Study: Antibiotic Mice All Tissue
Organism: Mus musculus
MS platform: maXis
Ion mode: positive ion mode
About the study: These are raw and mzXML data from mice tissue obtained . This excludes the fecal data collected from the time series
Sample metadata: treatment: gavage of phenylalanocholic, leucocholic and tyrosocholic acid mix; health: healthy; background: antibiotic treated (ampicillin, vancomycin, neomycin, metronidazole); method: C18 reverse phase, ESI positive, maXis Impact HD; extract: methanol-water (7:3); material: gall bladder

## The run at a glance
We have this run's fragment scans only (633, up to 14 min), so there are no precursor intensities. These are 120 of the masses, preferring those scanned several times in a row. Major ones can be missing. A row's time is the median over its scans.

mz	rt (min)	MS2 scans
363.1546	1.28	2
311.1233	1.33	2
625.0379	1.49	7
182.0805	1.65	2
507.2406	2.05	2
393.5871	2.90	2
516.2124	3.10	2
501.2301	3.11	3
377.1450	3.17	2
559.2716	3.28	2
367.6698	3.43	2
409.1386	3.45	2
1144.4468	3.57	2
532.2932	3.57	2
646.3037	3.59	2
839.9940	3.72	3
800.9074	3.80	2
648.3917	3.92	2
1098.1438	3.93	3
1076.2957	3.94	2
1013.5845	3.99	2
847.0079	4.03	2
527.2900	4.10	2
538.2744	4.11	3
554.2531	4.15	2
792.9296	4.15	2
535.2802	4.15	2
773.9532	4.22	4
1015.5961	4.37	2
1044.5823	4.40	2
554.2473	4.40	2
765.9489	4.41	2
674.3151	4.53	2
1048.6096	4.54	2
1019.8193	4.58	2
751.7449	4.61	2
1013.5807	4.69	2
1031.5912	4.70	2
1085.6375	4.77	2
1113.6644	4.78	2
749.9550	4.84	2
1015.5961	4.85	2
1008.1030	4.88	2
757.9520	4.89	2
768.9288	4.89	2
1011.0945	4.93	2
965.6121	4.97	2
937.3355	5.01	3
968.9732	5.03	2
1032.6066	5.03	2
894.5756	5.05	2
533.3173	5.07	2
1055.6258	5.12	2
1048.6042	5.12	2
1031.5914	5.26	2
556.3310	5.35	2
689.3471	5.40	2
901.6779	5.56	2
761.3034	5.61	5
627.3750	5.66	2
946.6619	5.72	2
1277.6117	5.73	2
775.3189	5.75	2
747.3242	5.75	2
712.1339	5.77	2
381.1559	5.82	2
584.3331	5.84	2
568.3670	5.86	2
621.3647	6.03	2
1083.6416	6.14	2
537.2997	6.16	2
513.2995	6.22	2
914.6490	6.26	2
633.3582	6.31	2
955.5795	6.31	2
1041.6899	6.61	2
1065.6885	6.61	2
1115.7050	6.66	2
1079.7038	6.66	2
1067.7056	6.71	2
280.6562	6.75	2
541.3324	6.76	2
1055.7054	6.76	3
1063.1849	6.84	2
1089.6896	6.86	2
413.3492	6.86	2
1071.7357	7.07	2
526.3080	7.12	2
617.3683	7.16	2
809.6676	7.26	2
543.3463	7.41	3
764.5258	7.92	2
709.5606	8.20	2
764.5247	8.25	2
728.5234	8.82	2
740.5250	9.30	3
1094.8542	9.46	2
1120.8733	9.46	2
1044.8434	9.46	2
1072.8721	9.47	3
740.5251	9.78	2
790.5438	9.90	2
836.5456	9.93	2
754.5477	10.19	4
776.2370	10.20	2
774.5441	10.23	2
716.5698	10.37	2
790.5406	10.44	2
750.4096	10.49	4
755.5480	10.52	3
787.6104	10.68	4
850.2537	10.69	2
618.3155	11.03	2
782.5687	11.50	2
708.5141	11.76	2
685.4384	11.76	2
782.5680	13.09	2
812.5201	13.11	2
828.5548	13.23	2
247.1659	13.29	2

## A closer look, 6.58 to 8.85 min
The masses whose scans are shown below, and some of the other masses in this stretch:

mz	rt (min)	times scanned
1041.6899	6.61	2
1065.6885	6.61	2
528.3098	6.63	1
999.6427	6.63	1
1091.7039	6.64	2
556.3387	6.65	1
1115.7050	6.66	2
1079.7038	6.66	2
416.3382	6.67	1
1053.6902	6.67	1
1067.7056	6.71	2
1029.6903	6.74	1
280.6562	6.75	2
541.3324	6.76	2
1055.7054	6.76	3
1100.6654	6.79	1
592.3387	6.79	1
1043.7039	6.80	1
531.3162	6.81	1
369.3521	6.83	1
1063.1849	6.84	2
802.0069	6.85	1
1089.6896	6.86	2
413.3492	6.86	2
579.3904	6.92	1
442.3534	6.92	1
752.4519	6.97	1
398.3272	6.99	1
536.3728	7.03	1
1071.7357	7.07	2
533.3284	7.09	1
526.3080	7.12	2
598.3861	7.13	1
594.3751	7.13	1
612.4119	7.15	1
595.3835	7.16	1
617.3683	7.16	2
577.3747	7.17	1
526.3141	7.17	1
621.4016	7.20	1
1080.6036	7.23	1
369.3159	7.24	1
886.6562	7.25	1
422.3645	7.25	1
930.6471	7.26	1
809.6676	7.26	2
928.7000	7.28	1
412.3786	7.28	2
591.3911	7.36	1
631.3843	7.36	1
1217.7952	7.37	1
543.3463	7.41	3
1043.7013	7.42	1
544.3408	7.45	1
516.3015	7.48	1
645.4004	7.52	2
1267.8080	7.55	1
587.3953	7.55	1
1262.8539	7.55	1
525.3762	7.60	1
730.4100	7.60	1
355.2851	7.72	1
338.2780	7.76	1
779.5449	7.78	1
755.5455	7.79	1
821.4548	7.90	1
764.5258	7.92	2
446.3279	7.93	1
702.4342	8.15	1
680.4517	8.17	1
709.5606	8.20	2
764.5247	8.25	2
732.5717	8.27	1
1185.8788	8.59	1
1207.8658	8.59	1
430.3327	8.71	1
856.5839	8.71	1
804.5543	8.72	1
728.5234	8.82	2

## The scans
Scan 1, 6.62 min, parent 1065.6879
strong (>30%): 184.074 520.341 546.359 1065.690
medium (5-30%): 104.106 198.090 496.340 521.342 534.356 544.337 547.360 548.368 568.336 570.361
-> Tentative composition C52H104N2NaO14P2+. This ion alone may not settle the call. Much of the strong signal is not assigned to this ion.

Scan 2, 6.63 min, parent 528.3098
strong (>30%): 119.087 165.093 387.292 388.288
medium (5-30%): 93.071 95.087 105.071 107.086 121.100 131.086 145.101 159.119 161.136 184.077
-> Composition C27H47NO7P+; not identified further. (p = 0.96).
Assigned peaks:
  184.077 = C12H10NO+
  145.101 = C11H13+
  131.086 = C10H11+
  119.087 = C9H11+
  107.086 = C8H11+
  95.087 = C7H11+

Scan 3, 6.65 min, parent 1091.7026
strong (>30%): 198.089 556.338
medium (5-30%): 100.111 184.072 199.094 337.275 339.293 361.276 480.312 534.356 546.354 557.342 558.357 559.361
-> Tentative composition C56H105N2O14P2+. This ion alone may not settle the call. Much of the strong signal is not assigned to this ion.

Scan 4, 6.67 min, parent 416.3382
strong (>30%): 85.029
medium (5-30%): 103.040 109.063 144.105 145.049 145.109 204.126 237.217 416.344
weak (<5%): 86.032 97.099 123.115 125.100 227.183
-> Composition C23H46NO5+; not identified further. (p = 0.99).
Assigned peaks:
  145.049 = C6H9O4+
  109.063 = C7H9O+
  103.040 = C4H7O3+
  85.029 = C4H5O2+

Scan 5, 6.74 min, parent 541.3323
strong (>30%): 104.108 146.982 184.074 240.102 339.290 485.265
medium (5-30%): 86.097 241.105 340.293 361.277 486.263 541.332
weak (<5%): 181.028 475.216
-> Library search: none. No confident formula. Losses from the precursor: C4H8 to 485.265. Small ions: 104.108 C5H14NO+, 86.097 C5H12N+.

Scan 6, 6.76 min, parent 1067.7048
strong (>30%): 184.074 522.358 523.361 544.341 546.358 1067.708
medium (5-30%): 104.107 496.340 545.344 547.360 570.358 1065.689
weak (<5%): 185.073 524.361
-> Tentative composition C54H105N2O14P2+. This ion alone may not settle the call. Much of the strong signal is not assigned to this ion.

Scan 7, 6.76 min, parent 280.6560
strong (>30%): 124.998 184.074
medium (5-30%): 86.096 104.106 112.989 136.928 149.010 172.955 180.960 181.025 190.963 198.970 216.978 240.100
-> Reads as inorganic or metal-containing ion. A better scan would help confirm this. (p = 0.77)

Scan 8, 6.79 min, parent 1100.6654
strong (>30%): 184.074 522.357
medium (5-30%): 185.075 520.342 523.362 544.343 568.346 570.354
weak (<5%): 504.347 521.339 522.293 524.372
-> Composition C56H100N3O14P2+; not identified further. This ion alone may not settle the call. Much of the strong signal is not assigned to this ion.

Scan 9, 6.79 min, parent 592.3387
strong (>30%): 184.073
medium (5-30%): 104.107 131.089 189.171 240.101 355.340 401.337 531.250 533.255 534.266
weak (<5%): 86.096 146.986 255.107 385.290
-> Tentative composition C30H52NNaO7P+. This ion alone may not settle the call. (p = 0.50).
Assigned peaks:
  401.337 = C25H46NaO2+
  104.107 = C5H14NO+
  86.096 = C5H12N+

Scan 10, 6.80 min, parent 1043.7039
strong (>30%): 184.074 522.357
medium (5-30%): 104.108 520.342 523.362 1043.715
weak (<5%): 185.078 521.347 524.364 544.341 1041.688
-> Composition C52H105N2O14P2+; not identified further. Much of the strong signal is not assigned to this ion.

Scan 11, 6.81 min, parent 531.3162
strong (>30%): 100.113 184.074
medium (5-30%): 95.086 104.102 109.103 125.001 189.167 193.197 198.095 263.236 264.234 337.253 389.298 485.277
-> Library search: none. No confident formula. Small ions: 100.113 C6H14N+, 95.086 C7H11+.

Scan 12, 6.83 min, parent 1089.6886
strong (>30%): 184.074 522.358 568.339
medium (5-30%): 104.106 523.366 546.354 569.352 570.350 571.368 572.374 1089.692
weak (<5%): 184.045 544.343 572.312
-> Composition C54H104N2NaO14P2+; not identified further. This ion alone may not settle the call. Much of the strong signal is not assigned to this ion.

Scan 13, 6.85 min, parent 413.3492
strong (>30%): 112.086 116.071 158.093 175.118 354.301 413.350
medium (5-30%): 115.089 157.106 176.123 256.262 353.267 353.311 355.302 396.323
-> Neutral formula C22H44N4O3 ([M+H]+); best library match C16:0 N-Acyl Arginine, SMILES CCCCCCCCCCCCCCCC(=O)NC(CCCN=C(N)N)C(=O)O. The spectrum does not place double bonds or branches.
Assigned peaks:
  413.350 = precursor
  396.323 = C22H42N3O3+
  354.301 = C21H40NO3+
  256.262 = C16H34NO+
  175.118 = C6H15N4O2+
  158.093 = C6H12N3O2+
  116.071 = C5H10NO2+
  112.086 = C5H10N3+

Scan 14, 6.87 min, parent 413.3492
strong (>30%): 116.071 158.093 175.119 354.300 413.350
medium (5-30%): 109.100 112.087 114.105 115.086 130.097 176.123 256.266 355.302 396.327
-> [M+H]+, C22H44N4O3, C(CCCC)CCCCCCCCCCC(=O)NC(CCCN=C(N)N)C(=O)O, C16:0 N-Acyl Arginine [level 2] Chain, branch and double-bond positions are not determined.
Assigned peaks:
  413.350 = precursor
  354.300 = C21H40NO3+
  175.119 = C6H15N4O2+
  158.093 = C6H12N3O2+
  130.097 = C5H12N3O+
  116.071 = C5H10NO2+
  115.086 = C5H11N2O+
  112.087 = C5H10N3+
  109.100 = C8H13+

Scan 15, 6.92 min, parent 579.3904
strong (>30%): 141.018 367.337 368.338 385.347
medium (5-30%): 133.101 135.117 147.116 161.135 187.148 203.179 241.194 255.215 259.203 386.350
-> Composition C33H55O8+; not identified further. (p = 0.99). Class: Steroids and steroid derivatives.
Assigned peaks:
  385.347 = C27H45O+
  367.337 = C27H43+
  259.203 = C18H27O+
  241.194 = C18H25+
  203.179 = C15H23+
  187.148 = C14H19+
  147.116 = C11H15+
  141.018 = C6H5O4+
  135.117 = C10H15+
  133.101 = C10H13+

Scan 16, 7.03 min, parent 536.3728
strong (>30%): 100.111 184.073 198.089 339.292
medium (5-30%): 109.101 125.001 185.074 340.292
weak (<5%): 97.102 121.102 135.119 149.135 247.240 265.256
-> A weak lead: LPC 19:1, C27H54NO7P, [M+H]+. (p = 0.70).
Assigned peaks:
  247.240 = C18H31+
  198.089 = C6H17NO4P+
  184.073 = C5H15NO4P+
  125.001 = C2H6O4P+
  109.101 = C8H13+
  100.111 = C6H14N+

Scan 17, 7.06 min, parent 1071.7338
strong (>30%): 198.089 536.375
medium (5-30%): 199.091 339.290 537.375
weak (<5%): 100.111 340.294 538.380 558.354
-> Appears at about the same time as scan 16, and the two masses fit one molecule, C27H54NO7P, as [M+H]+ there and [2M+H]+ here. Lipid LPC 19:1 (C27H54NO7P, [2M+H]+); chains and positions are not fixed. This ion alone may not settle the call. (p = 0.90).
Assigned peaks:
  100.111 = C6H14N+

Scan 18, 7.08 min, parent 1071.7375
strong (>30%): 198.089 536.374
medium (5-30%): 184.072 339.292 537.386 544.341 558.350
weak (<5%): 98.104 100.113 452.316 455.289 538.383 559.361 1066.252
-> Comes out with scan 16, and together they fit one molecule, C27H54NO7P, as [M+H]+ there and [2M+H]+ here. Lipid LPC 19:1 (C27H54NO7P, [2M+H]+); chains and positions are not fixed. This ion alone may not settle the call. (p = 0.92).
Assigned peaks:
  184.072 = C5H15NO4P+
  100.113 = C6H14N+

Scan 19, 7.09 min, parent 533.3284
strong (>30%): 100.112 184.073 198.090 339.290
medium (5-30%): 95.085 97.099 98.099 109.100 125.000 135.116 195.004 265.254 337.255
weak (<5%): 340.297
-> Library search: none. Ranked ion formulas (unconfirmed): C26H49N2O7S+ 0.12. Small ions: 100.112 C6H14N+.

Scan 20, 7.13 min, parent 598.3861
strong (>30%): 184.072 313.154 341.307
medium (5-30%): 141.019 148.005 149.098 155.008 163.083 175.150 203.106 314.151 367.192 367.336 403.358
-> Tentative composition C32H57NO7P+. (p = 0.59).
Assigned peaks:
  403.358 = C27H47O2+
  367.336 = C27H43+
  313.154 = C16H26O4P+
  203.106 = C13H15O2+
  184.072 = C5H15NO4P+
  141.019 = C6H5O4+

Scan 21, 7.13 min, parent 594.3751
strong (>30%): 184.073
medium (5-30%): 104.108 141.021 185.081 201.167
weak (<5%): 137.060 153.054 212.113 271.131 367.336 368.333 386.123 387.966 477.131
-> A weak lead: PC 21:1;O, C29H56NO9P, [M+H]+. (p = 0.51).
Assigned peaks:
  368.333 = C26H42N+
  367.336 = C27H43+
  185.081 = C9H13O4+
  184.073 = C5H15NO4P+
  104.108 = C5H14NO+

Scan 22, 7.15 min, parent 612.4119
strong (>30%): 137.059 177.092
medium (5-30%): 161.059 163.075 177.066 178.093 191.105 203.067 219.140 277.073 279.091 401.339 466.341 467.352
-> C33H58NO9+; most likely C33H54O9 as [M+NH4]+. No structure assigned. (p = 0.88).
Assigned peaks:
  467.352 = C31H47O3+
  401.339 = C27H45O2+
  191.105 = C12H15O2+
  177.092 = C11H13O2+
  163.075 = C10H11O2+
  161.059 = C10H9O2+
  137.059 = C8H9O2+

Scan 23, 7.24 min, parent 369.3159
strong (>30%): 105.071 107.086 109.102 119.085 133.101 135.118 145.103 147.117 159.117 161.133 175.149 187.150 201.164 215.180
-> Composition C26H41O+; not identified further. (p = 0.99).
Assigned peaks:
  215.180 = C16H23+
  201.164 = C15H21+
  175.149 = C13H19+
  161.133 = C12H17+
  159.117 = C12H15+
  147.117 = C11H15+
  133.101 = C10H13+
  119.085 = C9H11+
  109.102 = C8H13+
  107.086 = C8H11+
  105.071 = C8H9+

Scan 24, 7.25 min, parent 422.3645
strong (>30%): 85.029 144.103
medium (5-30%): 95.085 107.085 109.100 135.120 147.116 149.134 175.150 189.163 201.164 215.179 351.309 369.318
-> Tentative composition C26H48NO3+. (p = 0.71). Class: Steroids and steroid derivatives.
Assigned peaks:
  215.179 = C16H23+
  201.164 = C15H21+
  189.163 = C14H21+
  147.116 = C11H15+
  109.100 = C8H13+
  107.085 = C8H11+
  95.085 = C7H11+
  85.029 = C4H5O2+

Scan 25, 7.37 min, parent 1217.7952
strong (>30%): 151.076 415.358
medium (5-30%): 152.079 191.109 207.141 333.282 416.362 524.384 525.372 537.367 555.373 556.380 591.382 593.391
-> Tentative composition C68H113O18+. This ion alone may not settle the call. (p = 0.72).
Assigned peaks:
  415.358 = C28H47O2+
  151.076 = C9H11O2+

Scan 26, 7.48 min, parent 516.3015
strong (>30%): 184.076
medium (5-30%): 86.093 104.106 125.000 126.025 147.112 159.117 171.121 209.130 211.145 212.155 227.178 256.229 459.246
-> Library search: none. No confident formula. Small ions: 159.117 C12H15+, 147.112 C6H15N2O2+, 104.106 C5H14NO+.

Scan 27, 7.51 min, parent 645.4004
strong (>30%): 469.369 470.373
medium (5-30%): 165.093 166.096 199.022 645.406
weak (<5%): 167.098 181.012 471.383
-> C35H58NaO9+; most likely C35H58O9 as [M+Na]+. No structure assigned. (p = 0.97).
Assigned peaks:
  469.369 = C31H49O3+

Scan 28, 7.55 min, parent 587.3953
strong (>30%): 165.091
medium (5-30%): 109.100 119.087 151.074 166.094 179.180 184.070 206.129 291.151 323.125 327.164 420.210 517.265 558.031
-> Tentative composition C35H55O7+. (p = 0.63).
Assigned peaks:
  179.180 = C13H23+
  165.091 = C10H13O2+

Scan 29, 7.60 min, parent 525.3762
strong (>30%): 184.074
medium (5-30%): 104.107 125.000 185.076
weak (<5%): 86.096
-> Tentative composition C26H55NO7P+. (p = 0.89) Class: Glycerophospholipids. What was isolated is the M+1 isotope of that ion.

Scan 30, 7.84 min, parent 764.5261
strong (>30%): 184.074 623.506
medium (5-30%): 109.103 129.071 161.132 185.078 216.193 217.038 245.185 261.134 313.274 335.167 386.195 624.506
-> Composition C43H75NO8P+; not identified further. (p = 0.97).
Assigned peaks:
  624.506 = C37H71NO4P+
  623.506 = C41H67O4+
  313.274 = C19H37O3+
  161.132 = C12H17+

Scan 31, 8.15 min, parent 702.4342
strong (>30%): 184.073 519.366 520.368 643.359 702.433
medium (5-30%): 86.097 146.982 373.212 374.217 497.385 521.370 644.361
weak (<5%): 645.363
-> C34H66NNaO10P+; most likely C34H66NO10P as [M+Na]+. No structure assigned. (p = 0.95).
Assigned peaks:
  702.433 = precursor
  643.359 = C31H57NaO10P+
  146.982 = C2H5NaO4P+
  86.097 = C5H12N+

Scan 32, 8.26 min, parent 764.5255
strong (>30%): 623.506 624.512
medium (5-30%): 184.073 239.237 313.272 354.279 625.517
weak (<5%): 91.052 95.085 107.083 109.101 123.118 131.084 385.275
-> Composition C43H75NO8P+; not identified further. (p = 0.99).
Assigned peaks:
  623.506 = C41H67O4+
  385.275 = C25H37O3+
  354.279 = C24H36NO+
  313.272 = C19H37O3+
  239.237 = C16H31O+
  184.073 = C5H15NO4P+
  95.085 = C7H11+

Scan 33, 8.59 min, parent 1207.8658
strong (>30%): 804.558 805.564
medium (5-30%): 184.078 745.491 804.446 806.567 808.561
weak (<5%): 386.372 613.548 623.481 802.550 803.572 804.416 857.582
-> Tentative composition C64H125N2O14P2+. This ion alone may not settle the call.

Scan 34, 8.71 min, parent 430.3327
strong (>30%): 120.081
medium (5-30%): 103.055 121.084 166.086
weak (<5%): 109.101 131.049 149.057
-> C27H44NO3+; most likely C27H43NO3 as [M+H]+. No structure assigned. (p = 0.98). Class: Carboxylic acids and derivatives.
Assigned peaks:
  166.086 = C9H12NO2+
  131.049 = C9H7O+
  120.081 = C8H10N+
  103.055 = C8H7+

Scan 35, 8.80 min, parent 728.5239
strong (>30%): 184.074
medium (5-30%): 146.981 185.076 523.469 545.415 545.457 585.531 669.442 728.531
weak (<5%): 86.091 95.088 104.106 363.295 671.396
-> Tentative composition C38H76NNaO8P+. (p = 0.87).
Assigned peaks:
  669.442 = C35H67NaO8P+
  146.981 = C2H5NaO4P+
  104.106 = C5H14NO+

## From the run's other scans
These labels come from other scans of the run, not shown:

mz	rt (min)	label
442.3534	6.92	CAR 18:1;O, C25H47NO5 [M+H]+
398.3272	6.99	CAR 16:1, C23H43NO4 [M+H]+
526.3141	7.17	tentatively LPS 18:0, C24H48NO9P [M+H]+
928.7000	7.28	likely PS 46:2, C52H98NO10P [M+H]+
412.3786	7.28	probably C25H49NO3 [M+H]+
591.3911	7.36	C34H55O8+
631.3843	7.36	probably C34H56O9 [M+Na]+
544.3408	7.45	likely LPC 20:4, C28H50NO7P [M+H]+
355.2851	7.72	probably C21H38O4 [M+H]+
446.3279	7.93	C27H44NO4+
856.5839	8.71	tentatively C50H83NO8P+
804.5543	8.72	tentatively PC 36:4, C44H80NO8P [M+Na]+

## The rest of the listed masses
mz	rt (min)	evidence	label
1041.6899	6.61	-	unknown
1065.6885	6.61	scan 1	tentatively C52H104N2NaO14P2+ (the spectrum may be mixed)
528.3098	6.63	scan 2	C27H47NO7P+
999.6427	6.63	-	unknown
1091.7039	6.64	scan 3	tentatively C56H105N2O14P2+ (the spectrum may be mixed)
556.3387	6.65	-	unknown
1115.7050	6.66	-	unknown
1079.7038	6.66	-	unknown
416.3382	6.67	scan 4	C23H46NO5+
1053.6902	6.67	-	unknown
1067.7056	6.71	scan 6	tentatively C54H105N2O14P2+ (the spectrum may be mixed)
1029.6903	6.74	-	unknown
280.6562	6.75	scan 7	probably an inorganic or metal-containing ion
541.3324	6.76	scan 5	unknown
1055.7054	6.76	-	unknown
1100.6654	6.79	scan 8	probably C56H100N3O14P2+ (the spectrum may be mixed)
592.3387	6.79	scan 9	tentatively C30H52NNaO7P+
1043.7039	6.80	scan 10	probably C52H105N2O14P2+ (the spectrum may be mixed)
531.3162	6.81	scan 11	unknown
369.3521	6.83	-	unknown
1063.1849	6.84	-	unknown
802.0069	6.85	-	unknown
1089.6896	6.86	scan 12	probably C54H104N2NaO14P2+ (the spectrum may be mixed)
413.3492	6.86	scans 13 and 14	putatively C16:0 N-Acyl Arginine or an isomer, C22H44N4O3 [M+H]+
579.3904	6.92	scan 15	C33H55O8+
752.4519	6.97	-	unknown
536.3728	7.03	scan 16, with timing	probably [M+H]+ of the molecule that gives 1071.7357 (likely LPC 19:1)
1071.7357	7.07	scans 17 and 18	likely LPC 19:1, C27H54NO7P [2M+H]+
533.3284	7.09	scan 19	unknown
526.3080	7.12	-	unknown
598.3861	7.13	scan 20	tentatively C32H57NO7P+
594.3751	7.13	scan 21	tentatively PC 21:1;O, C29H56NO9P [M+H]+
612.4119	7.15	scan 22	probably C33H54O9 [M+NH4]+
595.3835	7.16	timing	probably [M+H]+ of the molecule that gives 612.4119 (C33H54O9)
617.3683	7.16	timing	probably [M+Na]+ of the molecule that gives 612.4119 (C33H54O9)
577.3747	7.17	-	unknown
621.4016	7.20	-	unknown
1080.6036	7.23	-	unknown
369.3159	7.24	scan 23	C26H41O+
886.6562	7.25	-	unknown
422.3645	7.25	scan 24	tentatively C26H48NO3+
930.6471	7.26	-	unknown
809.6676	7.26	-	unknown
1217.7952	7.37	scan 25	tentatively C68H113O18+
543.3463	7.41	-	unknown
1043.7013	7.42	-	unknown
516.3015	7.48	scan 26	unknown
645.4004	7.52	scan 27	probably C35H58O9 [M+Na]+
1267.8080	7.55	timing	probably [2M+Na]+ of the molecule that gives 645.4004 (C35H58O9)
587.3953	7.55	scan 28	tentatively C35H55O7+
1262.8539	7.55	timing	probably [2M+NH4]+ of the molecule that gives 645.4004 (C35H58O9)
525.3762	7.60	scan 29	perhaps an isotope peak of C26H55NO7P+
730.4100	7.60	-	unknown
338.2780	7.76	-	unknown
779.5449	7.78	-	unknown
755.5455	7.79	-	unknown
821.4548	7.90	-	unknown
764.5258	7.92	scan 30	C43H75NO8P+
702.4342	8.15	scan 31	probably C34H66NO10P [M+Na]+
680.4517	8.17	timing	probably [M+H]+ of the molecule that gives 702.4342 (C34H66NO10P)
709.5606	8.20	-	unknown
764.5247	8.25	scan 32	C43H75NO8P+
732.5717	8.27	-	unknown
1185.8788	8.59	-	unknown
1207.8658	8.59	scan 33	tentatively C64H125N2O14P2+
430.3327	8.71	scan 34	probably C27H43NO3 [M+H]+
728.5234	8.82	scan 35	tentatively C38H76NNaO8P+

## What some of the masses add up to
- At 7.07 min, 2 masses probably come from one molecule, likely LPC 19:1 (C27H54NO7P): 1071.7357 [2M+H]+ and 536.3728 [M+H]+.
- At 7.15 min, 3 masses probably come from one molecule, C33H54O9: 612.4119 [M+NH4]+, 595.3835 [M+H]+ and 617.3683 [M+Na]+.
- At 7.52 min, 3 masses probably come from one molecule, C35H58O9: 645.4004 [M+Na]+, 1267.8080 [2M+Na]+ and 1262.8539 [2M+NH4]+.
- At 8.15 min, 2 masses probably come from one molecule, C34H66NO10P: 702.4342 [M+Na]+ and 680.4517 [M+H]+.